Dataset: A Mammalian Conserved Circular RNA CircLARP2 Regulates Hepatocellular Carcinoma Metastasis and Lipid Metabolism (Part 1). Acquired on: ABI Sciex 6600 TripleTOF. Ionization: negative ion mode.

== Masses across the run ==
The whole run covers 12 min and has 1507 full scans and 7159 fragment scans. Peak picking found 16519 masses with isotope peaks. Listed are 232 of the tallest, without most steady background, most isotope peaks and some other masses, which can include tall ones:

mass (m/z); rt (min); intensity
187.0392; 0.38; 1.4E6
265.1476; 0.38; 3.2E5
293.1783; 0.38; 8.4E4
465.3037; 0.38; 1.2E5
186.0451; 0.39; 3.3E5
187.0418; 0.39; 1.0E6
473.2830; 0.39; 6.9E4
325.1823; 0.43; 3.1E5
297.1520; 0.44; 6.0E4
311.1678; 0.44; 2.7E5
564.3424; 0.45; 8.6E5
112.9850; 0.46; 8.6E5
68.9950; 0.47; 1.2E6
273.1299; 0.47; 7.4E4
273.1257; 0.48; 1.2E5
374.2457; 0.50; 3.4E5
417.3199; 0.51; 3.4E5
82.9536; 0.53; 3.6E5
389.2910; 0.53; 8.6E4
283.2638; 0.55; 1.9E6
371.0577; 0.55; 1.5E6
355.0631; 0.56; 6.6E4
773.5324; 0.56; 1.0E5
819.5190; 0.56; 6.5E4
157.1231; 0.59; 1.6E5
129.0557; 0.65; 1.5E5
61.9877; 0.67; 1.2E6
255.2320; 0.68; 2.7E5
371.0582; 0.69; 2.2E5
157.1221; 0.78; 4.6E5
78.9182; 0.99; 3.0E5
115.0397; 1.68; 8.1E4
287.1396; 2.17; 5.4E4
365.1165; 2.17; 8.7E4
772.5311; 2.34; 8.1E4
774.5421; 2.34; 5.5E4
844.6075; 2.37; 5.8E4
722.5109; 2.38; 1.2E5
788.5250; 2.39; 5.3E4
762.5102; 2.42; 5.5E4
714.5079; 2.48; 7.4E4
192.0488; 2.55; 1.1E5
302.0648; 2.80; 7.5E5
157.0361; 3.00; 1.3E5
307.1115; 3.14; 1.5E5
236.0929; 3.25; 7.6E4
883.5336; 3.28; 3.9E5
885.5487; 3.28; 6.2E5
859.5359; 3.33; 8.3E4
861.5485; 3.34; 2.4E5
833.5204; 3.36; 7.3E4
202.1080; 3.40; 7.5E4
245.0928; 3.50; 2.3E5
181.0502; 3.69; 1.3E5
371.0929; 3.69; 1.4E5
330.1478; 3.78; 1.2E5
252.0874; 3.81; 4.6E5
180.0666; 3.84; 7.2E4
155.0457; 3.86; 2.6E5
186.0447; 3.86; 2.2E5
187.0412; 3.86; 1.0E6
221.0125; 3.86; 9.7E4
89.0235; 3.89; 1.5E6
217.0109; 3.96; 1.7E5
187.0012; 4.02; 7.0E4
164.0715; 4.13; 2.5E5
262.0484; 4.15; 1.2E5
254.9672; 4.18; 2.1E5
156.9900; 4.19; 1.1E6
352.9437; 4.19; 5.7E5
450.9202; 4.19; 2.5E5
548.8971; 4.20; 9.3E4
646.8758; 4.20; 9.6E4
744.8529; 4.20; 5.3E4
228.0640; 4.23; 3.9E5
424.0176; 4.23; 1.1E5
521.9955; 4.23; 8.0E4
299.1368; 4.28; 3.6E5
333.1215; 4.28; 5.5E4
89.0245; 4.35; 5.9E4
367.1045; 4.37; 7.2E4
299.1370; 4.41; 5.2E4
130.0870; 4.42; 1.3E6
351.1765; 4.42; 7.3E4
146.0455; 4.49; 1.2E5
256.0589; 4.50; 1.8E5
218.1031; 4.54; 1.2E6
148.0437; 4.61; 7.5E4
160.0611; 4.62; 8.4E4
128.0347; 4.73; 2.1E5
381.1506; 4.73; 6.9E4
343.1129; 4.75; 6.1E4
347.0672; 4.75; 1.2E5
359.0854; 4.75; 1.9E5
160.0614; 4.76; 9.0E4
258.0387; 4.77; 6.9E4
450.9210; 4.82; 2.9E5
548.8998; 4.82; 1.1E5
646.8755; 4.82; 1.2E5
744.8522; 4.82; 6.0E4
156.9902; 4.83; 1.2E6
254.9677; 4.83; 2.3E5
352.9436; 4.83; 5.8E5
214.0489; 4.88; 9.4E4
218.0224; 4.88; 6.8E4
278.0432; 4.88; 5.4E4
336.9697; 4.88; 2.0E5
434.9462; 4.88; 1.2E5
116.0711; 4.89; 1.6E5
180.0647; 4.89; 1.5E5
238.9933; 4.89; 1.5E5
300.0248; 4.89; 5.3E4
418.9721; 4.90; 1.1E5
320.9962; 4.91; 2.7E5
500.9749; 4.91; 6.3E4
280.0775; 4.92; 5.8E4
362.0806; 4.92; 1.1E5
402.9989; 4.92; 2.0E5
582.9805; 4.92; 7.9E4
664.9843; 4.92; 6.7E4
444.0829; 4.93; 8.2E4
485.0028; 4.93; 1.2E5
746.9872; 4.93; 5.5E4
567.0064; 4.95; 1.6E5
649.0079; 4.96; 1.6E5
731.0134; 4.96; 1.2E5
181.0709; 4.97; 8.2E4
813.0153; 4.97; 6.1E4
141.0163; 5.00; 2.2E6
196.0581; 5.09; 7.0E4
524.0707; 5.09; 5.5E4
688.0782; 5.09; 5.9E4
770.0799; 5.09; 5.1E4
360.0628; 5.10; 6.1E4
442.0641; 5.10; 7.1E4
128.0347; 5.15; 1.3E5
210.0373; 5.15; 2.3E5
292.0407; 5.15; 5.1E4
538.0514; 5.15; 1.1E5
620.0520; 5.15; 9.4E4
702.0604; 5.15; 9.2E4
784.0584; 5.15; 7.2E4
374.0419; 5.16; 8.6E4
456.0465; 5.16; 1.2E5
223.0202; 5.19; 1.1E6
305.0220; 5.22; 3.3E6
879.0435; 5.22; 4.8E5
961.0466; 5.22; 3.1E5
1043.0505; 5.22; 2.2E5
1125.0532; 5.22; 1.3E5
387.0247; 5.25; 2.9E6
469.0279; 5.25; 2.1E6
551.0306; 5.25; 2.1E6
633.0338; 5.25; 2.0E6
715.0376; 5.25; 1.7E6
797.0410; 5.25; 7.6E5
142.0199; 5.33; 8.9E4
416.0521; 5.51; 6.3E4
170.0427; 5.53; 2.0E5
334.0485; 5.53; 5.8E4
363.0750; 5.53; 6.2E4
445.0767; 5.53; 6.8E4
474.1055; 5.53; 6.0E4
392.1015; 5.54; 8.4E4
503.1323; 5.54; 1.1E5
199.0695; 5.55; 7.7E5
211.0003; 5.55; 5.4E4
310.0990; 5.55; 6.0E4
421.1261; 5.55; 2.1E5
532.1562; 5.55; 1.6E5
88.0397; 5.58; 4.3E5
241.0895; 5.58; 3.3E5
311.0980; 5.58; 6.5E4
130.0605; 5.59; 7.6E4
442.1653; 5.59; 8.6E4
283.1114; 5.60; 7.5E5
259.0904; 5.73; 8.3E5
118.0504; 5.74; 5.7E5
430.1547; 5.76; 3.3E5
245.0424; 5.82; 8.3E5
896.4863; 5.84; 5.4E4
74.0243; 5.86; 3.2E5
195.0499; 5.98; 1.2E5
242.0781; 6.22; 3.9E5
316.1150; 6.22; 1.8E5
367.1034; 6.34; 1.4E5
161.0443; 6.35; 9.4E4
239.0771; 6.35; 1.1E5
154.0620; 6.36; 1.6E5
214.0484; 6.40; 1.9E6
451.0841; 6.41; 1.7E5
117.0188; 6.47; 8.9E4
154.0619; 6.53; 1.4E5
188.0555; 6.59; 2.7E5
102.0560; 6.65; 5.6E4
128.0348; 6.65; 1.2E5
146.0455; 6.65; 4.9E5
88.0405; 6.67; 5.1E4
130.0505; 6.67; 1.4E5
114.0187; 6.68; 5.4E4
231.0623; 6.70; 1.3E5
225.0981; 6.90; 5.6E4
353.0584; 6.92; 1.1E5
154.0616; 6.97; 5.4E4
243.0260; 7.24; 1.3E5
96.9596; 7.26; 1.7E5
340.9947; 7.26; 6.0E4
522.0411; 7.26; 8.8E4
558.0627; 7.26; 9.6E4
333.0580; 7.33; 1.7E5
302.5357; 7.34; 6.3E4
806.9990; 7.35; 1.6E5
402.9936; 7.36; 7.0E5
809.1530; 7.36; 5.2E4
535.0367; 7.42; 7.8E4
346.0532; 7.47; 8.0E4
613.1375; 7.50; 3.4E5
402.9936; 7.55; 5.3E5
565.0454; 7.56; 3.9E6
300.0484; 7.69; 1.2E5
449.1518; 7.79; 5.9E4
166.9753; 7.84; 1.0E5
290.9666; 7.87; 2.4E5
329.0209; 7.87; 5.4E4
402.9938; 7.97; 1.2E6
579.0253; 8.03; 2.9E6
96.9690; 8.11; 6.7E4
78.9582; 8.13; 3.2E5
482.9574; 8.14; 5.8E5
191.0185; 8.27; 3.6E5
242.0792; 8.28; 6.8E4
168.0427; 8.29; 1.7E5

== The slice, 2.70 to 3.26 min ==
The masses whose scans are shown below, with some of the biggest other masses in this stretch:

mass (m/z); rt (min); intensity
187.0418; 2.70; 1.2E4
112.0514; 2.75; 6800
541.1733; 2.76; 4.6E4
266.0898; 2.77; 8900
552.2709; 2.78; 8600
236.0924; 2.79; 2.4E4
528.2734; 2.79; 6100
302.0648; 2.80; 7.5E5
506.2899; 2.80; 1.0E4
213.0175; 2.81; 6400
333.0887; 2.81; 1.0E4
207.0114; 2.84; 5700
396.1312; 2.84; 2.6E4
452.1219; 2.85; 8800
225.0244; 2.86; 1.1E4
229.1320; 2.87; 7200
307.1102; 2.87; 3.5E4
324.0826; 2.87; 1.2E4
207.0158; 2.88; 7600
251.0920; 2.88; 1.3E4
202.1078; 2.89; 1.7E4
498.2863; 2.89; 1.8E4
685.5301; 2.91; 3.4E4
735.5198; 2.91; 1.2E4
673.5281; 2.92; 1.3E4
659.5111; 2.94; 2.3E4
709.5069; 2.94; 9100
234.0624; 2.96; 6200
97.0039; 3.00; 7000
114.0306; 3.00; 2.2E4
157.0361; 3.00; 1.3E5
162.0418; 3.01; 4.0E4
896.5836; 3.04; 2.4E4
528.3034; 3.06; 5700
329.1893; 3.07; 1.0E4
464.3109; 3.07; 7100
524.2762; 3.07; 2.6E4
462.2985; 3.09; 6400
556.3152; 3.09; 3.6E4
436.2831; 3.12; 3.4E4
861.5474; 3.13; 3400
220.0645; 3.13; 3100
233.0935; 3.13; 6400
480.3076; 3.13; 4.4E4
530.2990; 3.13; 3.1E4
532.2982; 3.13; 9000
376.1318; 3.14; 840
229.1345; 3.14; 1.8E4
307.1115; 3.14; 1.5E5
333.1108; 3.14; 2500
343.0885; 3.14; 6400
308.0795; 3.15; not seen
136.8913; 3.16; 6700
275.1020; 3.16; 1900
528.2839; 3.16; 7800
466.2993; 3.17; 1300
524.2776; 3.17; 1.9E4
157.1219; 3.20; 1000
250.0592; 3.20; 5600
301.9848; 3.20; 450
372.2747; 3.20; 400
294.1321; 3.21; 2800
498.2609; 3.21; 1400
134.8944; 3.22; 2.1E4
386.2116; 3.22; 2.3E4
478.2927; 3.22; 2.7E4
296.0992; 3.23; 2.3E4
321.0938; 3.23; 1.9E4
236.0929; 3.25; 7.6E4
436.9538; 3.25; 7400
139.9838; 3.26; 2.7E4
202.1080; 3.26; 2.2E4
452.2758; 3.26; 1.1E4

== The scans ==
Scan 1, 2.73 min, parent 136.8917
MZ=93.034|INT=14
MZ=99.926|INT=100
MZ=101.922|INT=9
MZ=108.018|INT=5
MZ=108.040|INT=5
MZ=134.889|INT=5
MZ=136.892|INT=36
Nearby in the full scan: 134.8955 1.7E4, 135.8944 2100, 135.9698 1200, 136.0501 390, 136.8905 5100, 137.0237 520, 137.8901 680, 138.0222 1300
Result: Reads as inorganic or metal-containing ion.

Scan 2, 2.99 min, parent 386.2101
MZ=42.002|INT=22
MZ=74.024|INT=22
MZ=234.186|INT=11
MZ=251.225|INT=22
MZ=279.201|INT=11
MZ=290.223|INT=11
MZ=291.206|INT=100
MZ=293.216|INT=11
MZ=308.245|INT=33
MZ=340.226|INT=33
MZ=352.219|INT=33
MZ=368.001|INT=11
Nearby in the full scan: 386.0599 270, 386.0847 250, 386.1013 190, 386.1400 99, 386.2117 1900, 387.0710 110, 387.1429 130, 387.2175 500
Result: Ion C18H32N3O4S-, likely [M-H]- of C18H33N3O4S; structure open. Class: Carboxylic acids and derivatives.
Annotated peaks:
  291.206 C17H27N2O2- (CH5NO2S lost)
  234.186 C15H24NO- (C3H8N2O3S lost)
  74.024 C2H4NO2-

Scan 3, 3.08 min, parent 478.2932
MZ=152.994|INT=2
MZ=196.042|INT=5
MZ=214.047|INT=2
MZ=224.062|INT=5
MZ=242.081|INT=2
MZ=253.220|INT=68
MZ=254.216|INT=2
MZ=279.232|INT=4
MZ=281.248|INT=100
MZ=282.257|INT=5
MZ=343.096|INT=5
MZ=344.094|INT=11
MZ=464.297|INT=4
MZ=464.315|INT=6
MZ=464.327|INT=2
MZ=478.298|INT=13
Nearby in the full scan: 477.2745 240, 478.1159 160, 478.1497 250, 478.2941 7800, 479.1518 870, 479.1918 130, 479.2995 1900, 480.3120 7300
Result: [M-H]- of LPE 18:1, C23H46NO7P (rule-based lipid annotation). The chain is known only by its carbons and double bonds.
Annotated peaks:
  281.248 C18H33O2- (C5H12NO5P lost)

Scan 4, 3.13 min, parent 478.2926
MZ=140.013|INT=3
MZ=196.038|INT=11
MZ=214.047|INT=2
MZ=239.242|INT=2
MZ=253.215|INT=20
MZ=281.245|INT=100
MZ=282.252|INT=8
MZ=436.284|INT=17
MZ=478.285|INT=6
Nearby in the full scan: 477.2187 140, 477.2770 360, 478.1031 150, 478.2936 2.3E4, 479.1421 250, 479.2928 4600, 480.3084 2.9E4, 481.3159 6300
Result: Lipid: LPE 18:1 (C23H46NO7P, [M-H]-). The chain is known only by its carbons and double bonds.
Annotated peaks:
  436.284 C21H43NO6P- (C2H2O lost)
  281.245 C18H33O2- (C5H12NO5P lost)
  253.215 C16H29O2-
  196.038 C5H11NO5P-

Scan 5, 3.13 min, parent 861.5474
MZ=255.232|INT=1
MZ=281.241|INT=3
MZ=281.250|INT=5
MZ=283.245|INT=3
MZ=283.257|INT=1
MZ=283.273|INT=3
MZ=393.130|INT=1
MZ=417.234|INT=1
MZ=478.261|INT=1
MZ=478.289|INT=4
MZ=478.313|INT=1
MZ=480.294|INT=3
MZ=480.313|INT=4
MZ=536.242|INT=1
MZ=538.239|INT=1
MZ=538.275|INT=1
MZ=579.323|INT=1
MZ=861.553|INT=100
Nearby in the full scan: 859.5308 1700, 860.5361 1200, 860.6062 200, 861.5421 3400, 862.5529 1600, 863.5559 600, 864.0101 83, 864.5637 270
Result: Ion C45H82O13P-, likely [M-H]- of C45H83O13P; structure open.
Annotated peaks:
  861.553 precursor
  579.323 C28H52O10P-
  283.245 C21H31-
  281.250 C18H33O2-
  255.232 C16H31O2-

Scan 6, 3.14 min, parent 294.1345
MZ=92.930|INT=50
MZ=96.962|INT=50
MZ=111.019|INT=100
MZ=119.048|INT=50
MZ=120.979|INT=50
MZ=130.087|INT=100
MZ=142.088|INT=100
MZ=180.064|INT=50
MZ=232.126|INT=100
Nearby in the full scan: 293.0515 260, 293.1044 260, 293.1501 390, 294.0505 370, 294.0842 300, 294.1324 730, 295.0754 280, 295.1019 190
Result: Ion formula probably C15H20NO5-. A better scan would help confirm this. Much of the strong signal is not assigned to this ion.

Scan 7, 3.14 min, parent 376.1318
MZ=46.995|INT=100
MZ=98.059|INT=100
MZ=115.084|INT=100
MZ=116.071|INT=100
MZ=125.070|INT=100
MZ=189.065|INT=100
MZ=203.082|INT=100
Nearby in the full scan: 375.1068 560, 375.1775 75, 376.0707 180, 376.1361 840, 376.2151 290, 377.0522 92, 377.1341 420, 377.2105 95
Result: Ion formula probably C21H18N3O4-. A better scan would help confirm this.
Annotated peaks:
  203.082 C11H11N2O2- (C10H7NO2 lost)
  189.065 C10H9N2O2- (C11H9NO2 lost)
  125.070 C6H9N2O-
  116.071 C5H10NO2-
  98.059 C5H8NO-

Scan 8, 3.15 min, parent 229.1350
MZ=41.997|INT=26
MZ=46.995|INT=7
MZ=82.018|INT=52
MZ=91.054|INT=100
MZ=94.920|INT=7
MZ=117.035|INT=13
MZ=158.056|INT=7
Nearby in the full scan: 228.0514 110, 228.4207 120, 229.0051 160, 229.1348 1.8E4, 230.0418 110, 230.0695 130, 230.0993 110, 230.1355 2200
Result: The ion is best explained as C14H17N2O-.
Annotated peaks:
  117.035 C8H5O- (C6H12N2 lost)
  91.054 C7H7- (C7H10N2O lost)
  41.997 CNO- (C13H17N lost)

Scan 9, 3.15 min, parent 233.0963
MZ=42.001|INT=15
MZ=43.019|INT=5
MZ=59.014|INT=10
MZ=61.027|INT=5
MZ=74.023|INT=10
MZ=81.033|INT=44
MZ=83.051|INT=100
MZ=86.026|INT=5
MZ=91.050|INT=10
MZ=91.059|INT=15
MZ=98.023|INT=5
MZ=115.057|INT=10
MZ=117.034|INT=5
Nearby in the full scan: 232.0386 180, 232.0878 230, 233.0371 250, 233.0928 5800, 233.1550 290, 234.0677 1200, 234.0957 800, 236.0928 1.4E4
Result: Fragments with one fitting formula: 83.051 C5H7O-, 74.023 C2H4NO2-, 59.014 C2H3O2-. No formula scored well. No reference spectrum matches.

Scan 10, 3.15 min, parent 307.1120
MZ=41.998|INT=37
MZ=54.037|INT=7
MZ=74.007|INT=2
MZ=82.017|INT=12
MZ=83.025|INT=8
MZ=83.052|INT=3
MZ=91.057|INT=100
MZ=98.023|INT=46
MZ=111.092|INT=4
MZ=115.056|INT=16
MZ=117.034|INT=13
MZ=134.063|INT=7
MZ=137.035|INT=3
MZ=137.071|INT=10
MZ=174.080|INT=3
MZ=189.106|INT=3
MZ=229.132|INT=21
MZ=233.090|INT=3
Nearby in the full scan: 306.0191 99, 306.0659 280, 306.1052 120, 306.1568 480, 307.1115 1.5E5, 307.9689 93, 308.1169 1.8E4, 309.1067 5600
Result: Composition C15H19N2O3S-; not identified further.
Annotated peaks:
  229.132 C14H17N2O- (CH2O2S lost)
  137.071 C7H9N2O- (C8H10O2S lost)
  134.063 C5H12NOS- (C10H7NO2 lost)
  117.034 C8H5O- (C7H14N2O2S lost)
  115.056 C9H7- (C6H12N2O3S lost)
  111.092 C6H11N2- (C9H8O3S lost)
  98.023 C4H4NO2-
  83.025 C3H3N2O-
  41.998 CNO-

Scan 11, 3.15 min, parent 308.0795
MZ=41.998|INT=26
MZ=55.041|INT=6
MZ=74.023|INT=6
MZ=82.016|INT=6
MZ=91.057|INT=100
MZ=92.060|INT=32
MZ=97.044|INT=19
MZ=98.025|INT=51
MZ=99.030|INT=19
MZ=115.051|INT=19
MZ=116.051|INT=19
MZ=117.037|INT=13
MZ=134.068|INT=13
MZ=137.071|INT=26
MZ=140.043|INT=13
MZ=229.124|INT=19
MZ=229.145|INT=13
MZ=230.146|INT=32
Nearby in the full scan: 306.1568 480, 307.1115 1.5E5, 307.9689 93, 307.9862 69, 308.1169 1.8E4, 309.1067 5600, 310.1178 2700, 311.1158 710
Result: Fragments with one fitting formula: 116.051 C8H6N-, 98.025 C4H4NO2-, 74.023 C2H4NO2-. No formula scored well. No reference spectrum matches.

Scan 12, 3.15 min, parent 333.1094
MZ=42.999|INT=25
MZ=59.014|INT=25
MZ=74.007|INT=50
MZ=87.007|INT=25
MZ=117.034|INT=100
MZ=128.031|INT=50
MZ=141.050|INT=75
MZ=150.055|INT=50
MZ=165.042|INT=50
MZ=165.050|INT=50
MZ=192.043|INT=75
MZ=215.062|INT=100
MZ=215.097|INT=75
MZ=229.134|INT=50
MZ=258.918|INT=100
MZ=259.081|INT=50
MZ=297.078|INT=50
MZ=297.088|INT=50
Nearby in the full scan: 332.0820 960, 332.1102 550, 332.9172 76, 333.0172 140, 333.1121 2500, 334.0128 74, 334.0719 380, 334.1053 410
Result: Losses from the precursor: 2 H2O to 297.088. Fragments with one fitting formula: 59.014 C2H3O2-. No formula scored well. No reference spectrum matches.

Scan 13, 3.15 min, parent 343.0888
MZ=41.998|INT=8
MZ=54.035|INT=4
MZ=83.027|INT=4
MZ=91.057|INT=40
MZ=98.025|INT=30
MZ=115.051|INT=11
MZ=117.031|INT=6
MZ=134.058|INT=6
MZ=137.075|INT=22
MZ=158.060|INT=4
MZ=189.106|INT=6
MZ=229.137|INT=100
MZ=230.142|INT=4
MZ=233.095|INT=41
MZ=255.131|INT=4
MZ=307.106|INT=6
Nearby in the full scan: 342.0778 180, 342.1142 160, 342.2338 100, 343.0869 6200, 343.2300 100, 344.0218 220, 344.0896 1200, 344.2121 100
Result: Composition C15H20ClN2O3S-; not identified further. This ion alone may not settle the call.

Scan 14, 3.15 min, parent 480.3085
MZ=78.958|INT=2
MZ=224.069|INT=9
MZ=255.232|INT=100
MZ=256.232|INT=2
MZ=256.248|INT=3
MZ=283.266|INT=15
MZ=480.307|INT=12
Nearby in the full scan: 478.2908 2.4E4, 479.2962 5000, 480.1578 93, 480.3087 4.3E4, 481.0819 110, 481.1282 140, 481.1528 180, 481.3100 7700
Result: Ion C23H47NO7P-, likely [M-H]- of C23H48NO7P; structure open. Class: Glycerophospholipids.
Annotated peaks:
  480.307 precursor
  255.232 C16H31O2-
  224.069 C7H15NO5P-

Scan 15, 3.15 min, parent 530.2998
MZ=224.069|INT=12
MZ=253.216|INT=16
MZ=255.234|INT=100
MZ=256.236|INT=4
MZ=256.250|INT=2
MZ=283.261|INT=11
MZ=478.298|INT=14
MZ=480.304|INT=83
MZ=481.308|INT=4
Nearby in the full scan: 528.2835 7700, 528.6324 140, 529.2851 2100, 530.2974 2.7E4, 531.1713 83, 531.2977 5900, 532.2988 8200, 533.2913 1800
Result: Likely the lipid LPC 16:0 (C24H50NO7P, [M+Cl]-).
Annotated peaks:
  283.261 C18H35O2-
  255.234 C16H31O2-
  253.216 C16H29O2-

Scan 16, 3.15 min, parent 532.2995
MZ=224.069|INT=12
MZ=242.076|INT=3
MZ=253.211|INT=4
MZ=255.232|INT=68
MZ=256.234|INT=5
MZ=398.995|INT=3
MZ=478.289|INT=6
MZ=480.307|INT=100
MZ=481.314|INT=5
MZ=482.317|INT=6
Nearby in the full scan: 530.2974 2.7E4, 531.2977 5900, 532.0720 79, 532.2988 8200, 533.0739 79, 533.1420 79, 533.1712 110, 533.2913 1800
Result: A weak lead: LPC 16:0, C24H50NO7P, [M+Cl]-. What was isolated is the M+2 isotope of that ion.

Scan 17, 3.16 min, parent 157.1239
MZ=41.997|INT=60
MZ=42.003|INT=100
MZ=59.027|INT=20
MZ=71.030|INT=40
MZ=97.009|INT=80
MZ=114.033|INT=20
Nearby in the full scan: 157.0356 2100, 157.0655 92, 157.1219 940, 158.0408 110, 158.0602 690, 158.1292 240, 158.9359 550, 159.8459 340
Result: Ion formula probably C9H17O2-. Much of the strong signal is not assigned to this ion. The spectrum may be mixed.

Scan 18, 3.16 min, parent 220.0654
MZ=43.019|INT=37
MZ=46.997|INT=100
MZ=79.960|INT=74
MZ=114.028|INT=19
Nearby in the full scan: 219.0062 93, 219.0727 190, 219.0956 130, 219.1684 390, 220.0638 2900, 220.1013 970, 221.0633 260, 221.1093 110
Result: Tentatively N-lactoyl-Methionine, CSCCC(NC(=O)C(C)O)C(=O)O (C8H15NO4S, [M-H]-). Class: Carboxylic acids and derivatives. A better scan would help confirm this.
Structure candidates for C8H15NO4S [M-H]-, most likely first:
  N-lactoyl-Methionine, CSCCC(NC(=O)C(C)O)C(=O)O, p=0.61
  not listed, p=0.39
Annotated peaks:
  46.997 CH3S- (C7H11NO4 lost)
  43.019 C2H3O- (C6H11NO3S lost)

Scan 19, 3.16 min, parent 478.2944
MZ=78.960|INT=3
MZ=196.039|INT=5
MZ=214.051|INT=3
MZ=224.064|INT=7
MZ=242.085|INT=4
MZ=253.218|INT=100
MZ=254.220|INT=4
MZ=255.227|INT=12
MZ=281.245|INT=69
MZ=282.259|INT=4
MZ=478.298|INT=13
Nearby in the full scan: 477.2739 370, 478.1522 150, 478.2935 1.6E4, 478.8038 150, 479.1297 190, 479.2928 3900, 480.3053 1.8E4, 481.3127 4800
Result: Fragments are those of a lysophosphatidylethanolamine. Mass fits LPE 18:1, C23H46NO7P, as [M-H]-. Double-bond position and branching are not determined.
Annotated peaks:
  478.298 precursor
  281.245 C18H33O2- (C5H12NO5P lost)
  253.218 C16H29O2-

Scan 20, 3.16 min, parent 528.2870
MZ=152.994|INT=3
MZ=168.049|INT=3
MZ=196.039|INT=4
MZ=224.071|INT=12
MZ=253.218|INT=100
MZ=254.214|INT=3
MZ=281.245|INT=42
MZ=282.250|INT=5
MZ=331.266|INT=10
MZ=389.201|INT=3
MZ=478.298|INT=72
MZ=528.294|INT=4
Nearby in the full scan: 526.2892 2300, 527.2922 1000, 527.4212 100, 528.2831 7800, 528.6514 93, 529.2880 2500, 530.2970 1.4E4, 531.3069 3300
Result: Likely the lipid LPC 16:1 (C24H48NO7P, [M+Cl]-).
Annotated peaks:
  281.245 C18H33O2-
  253.218 C16H29O2-

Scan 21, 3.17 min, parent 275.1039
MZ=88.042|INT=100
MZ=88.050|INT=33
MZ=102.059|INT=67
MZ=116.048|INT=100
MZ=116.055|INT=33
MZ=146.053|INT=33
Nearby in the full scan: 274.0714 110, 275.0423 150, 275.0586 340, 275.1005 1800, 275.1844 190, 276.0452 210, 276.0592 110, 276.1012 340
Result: Ion formula probably C14H15N2O4-. Much of the strong signal is not assigned to this ion.

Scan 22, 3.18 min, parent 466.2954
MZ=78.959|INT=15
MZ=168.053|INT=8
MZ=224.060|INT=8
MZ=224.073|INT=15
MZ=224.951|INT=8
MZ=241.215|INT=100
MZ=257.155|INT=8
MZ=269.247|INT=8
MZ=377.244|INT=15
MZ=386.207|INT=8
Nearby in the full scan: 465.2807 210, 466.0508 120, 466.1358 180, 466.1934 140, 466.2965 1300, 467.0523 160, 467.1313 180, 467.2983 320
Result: Ion C22H45NO7P-, likely [M-H]- of C22H46NO7P; structure open. Class: Glycerophospholipids.
Structure candidates for C22H46NO7P [M-H]-, most likely first:
  CCCCCCCCCCCCCCC(=O)OCC(O)COP(=O)(O)OCCN(C)C (in silico), p=0.14
  CC(C)CCCCCCCCCC(C)C(=O)OCC(O)COP(=O)(O)OCCN(C)C, p=0.04
  not listed, p=0.82
Annotated peaks:
  386.207 C19H33NO5P-
  377.244 C19H38O5P- (C3H7NO2 lost)
  269.247 C17H33O2- (C5H12NO5P lost)
  241.215 C15H29O2-
  78.959 O3P-

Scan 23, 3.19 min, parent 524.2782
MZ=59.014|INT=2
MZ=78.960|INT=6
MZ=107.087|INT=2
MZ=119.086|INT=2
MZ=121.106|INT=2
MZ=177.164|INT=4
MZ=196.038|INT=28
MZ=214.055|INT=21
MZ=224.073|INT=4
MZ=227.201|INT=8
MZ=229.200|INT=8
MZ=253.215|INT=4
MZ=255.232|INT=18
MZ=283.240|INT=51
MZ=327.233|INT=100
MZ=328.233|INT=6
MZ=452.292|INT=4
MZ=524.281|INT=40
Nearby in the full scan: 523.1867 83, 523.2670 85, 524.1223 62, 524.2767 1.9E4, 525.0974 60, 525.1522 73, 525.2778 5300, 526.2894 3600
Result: [M-H]- of LPE 22:6, C27H44NO7P (rule-based lipid annotation). Double-bond position and branching are not determined.
Annotated peaks:
  524.281 precursor
  452.292 C25H43NO4P- (C2O3 lost)
  327.233 C22H31O2- (C5H12NO5P lost)
  283.240 C21H31-
  255.232 C16H31O2-
  253.215 C16H29O2-
  227.201 C14H27O2-
  224.073 C14H10NO2-
  196.038 C5H11NO5P-
  177.164 C13H21-
  78.960 O3P-

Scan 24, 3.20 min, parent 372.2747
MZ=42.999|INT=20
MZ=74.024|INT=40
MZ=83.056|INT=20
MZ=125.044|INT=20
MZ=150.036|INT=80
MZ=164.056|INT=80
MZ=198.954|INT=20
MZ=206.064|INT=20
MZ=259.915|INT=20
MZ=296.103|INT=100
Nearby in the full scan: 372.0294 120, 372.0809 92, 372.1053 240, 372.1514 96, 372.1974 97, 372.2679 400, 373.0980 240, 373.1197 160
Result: Ion formula probably C20H38NO5-. A better scan would help confirm this.

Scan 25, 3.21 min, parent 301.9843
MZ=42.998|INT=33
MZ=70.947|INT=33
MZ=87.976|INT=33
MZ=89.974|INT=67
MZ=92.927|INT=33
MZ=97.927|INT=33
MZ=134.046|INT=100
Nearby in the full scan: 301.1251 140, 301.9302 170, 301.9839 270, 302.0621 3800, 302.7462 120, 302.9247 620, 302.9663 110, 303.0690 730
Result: Reads as inorganic or metal-containing ion. The spectrum may be mixed.

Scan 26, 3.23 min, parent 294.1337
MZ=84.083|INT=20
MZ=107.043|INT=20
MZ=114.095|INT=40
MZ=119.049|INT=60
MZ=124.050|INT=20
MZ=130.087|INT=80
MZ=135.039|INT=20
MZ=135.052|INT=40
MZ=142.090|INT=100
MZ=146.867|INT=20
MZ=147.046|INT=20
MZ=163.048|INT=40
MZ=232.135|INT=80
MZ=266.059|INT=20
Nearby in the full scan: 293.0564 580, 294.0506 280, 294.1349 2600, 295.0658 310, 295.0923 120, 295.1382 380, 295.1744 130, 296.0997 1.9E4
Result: Ion C15H20NO5-, likely [M-H]- of C15H21NO5; structure open. Class: Carboxylic acids and derivatives.
Structure candidates for C15H21NO5 [M-H]-, most likely first:
  CC(C)CC(NC(Cc1ccc(O)cc1)C(=O)O)C(=O)O, p=0.11
  CCC(C)C(NC(Cc1ccc(O)cc1)C(=O)O)C(=O)O, p=0.05
  not listed, p=0.84
Annotated peaks:
  232.135 C14H18NO2- (CH2O3 lost)
  130.087 C6H12NO2- (C9H8O3 lost)
  119.049 C8H7O- (C7H13NO4 lost)
  84.083 C5H10N-

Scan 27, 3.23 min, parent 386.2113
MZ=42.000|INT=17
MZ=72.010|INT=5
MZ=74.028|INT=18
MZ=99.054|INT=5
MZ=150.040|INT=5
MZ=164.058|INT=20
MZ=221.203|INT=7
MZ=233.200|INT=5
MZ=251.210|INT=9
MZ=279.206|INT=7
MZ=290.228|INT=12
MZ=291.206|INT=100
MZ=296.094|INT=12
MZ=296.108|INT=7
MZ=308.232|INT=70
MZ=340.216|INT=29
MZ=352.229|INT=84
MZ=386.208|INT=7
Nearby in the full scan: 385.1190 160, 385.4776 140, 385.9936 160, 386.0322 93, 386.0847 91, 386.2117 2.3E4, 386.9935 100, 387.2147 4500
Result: Ion C18H32N3O4S-, likely [M-H]- of C18H33N3O4S; structure open. Class: Carboxylic acids and derivatives. A better scan would help confirm this.
Annotated peaks:
  386.208 precursor
  308.232 C17H30N3O2- (CH2O2S lost)
  291.206 C17H27N2O2- (CH5NO2S lost)
  279.206 C16H27N2O2- (C2H5NO2S lost)
  233.200 C15H25N2- (C3H7NO4S lost)
  221.203 C14H25N2- (C4H7NO4S lost)
  72.010 C2H2NO2-
  42.000 CNO-

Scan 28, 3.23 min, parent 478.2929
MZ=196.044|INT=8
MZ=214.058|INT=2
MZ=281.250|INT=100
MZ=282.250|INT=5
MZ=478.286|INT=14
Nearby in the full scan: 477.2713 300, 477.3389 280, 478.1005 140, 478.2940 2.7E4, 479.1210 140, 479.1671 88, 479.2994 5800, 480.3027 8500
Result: Lipid LPE 18:1 (C23H46NO7P, [M-H]-), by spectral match. Double-bond position and branching are not determined. Compound class: lysophosphatidylethanolamine.

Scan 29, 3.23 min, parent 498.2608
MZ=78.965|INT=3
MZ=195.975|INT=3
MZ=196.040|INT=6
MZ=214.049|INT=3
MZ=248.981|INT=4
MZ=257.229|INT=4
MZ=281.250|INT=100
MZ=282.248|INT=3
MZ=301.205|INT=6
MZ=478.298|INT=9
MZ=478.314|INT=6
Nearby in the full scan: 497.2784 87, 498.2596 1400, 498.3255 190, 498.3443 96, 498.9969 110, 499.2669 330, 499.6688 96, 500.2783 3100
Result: Ion formula probably C25H41NO7P-. A better scan would help confirm this.

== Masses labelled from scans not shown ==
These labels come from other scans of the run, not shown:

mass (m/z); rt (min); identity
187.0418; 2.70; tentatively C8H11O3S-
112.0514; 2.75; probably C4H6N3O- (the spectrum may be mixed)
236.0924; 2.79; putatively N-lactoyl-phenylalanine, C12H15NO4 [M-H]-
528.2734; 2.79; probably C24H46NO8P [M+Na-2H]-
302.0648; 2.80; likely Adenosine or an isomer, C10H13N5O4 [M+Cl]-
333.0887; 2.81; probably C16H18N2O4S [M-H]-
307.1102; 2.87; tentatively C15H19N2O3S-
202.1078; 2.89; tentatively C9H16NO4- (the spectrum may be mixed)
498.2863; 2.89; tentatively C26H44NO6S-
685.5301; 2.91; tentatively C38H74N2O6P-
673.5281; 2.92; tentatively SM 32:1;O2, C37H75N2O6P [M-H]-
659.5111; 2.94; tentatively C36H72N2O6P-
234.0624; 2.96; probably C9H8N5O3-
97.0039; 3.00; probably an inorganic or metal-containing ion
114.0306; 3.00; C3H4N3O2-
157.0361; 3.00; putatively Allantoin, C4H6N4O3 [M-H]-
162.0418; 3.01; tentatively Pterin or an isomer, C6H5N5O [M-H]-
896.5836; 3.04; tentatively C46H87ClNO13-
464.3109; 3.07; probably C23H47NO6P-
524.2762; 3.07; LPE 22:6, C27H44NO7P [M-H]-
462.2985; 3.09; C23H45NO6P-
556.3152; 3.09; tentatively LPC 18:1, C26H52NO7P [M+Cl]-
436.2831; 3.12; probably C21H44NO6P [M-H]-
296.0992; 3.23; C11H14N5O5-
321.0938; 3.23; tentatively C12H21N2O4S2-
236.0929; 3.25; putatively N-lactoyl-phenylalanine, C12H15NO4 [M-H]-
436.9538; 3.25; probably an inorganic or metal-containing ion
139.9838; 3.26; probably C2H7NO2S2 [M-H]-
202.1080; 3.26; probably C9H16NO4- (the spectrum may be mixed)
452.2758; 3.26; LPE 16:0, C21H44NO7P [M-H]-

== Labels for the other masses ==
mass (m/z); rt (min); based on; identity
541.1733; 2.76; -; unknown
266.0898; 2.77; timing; probably [M-H]- of the molecule that gives 302.0648 (likely Adenosine or an isomer)
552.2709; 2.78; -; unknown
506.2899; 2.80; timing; probably [M-H]- of the molecule that gives 528.2734 (C24H46NO8P)
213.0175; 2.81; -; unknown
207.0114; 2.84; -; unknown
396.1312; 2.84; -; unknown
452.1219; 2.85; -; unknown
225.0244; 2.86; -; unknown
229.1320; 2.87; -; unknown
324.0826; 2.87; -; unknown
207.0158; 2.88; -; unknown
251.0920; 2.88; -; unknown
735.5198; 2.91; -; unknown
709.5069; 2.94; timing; probably [M+Cl]- of the molecule that gives 673.5281 (tentatively SM 32:1;O2)
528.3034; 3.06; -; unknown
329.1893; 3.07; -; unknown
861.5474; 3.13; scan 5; probably C45H83O13P [M-H]-
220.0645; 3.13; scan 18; tentatively N-lactoyl-Methionine, C8H15NO4S [M-H]-
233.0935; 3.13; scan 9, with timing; probably an in-source fragment of the molecule that gives 343.0885 (C15H20ClN2O3S-)
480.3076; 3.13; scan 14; probably C23H48NO7P [M-H]-
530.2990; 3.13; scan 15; likely LPC 16:0, C24H50NO7P [M+Cl]-
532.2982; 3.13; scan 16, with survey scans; probably an isotope peak of 530.2990
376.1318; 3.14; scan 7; tentatively C21H18N3O4-
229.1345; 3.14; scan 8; C14H17N2O-
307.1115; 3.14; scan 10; C15H19N2O3S-
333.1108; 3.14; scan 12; unknown
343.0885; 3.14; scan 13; probably C15H20ClN2O3S-
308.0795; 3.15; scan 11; unknown
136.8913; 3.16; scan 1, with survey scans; probably an isotope peak of 134.8944
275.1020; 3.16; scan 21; tentatively C14H15N2O4- (the spectrum may be mixed)
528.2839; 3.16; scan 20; likely LPC 16:1, C24H48NO7P [M+Cl]-
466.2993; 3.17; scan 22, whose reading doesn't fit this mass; unknown
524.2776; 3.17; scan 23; LPE 22:6, C27H44NO7P [M-H]-
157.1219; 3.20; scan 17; tentatively C9H17O2- (the spectrum may be mixed)
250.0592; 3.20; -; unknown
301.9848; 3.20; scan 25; probably an inorganic or metal-containing ion
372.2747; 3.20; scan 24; tentatively C20H38NO5-
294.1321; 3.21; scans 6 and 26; probably C15H21NO5 [M-H]-
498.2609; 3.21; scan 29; tentatively C25H41NO7P-
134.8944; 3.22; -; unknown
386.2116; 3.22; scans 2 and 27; probably C18H33N3O4S [M-H]-
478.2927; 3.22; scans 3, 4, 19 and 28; LPE 18:1, C23H46NO7P [M-H]-

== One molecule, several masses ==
- At 2.79 min, 2 masses probably come from one molecule, C24H46NO8P: 528.2734 [M+Na-2H]- and 506.2899 [M-H]-.
- At 2.80 min, 2 masses probably come from one molecule, likely Adenosine or an isomer (C10H13N5O4): 302.0648 [M+Cl]- and 266.0898 [M-H]-.
- At 2.92 min, 2 masses probably come from one molecule, tentatively SM 32:1;O2 (C37H75N2O6P): 673.5281 [M-H]- and 709.5069 [M+Cl]-.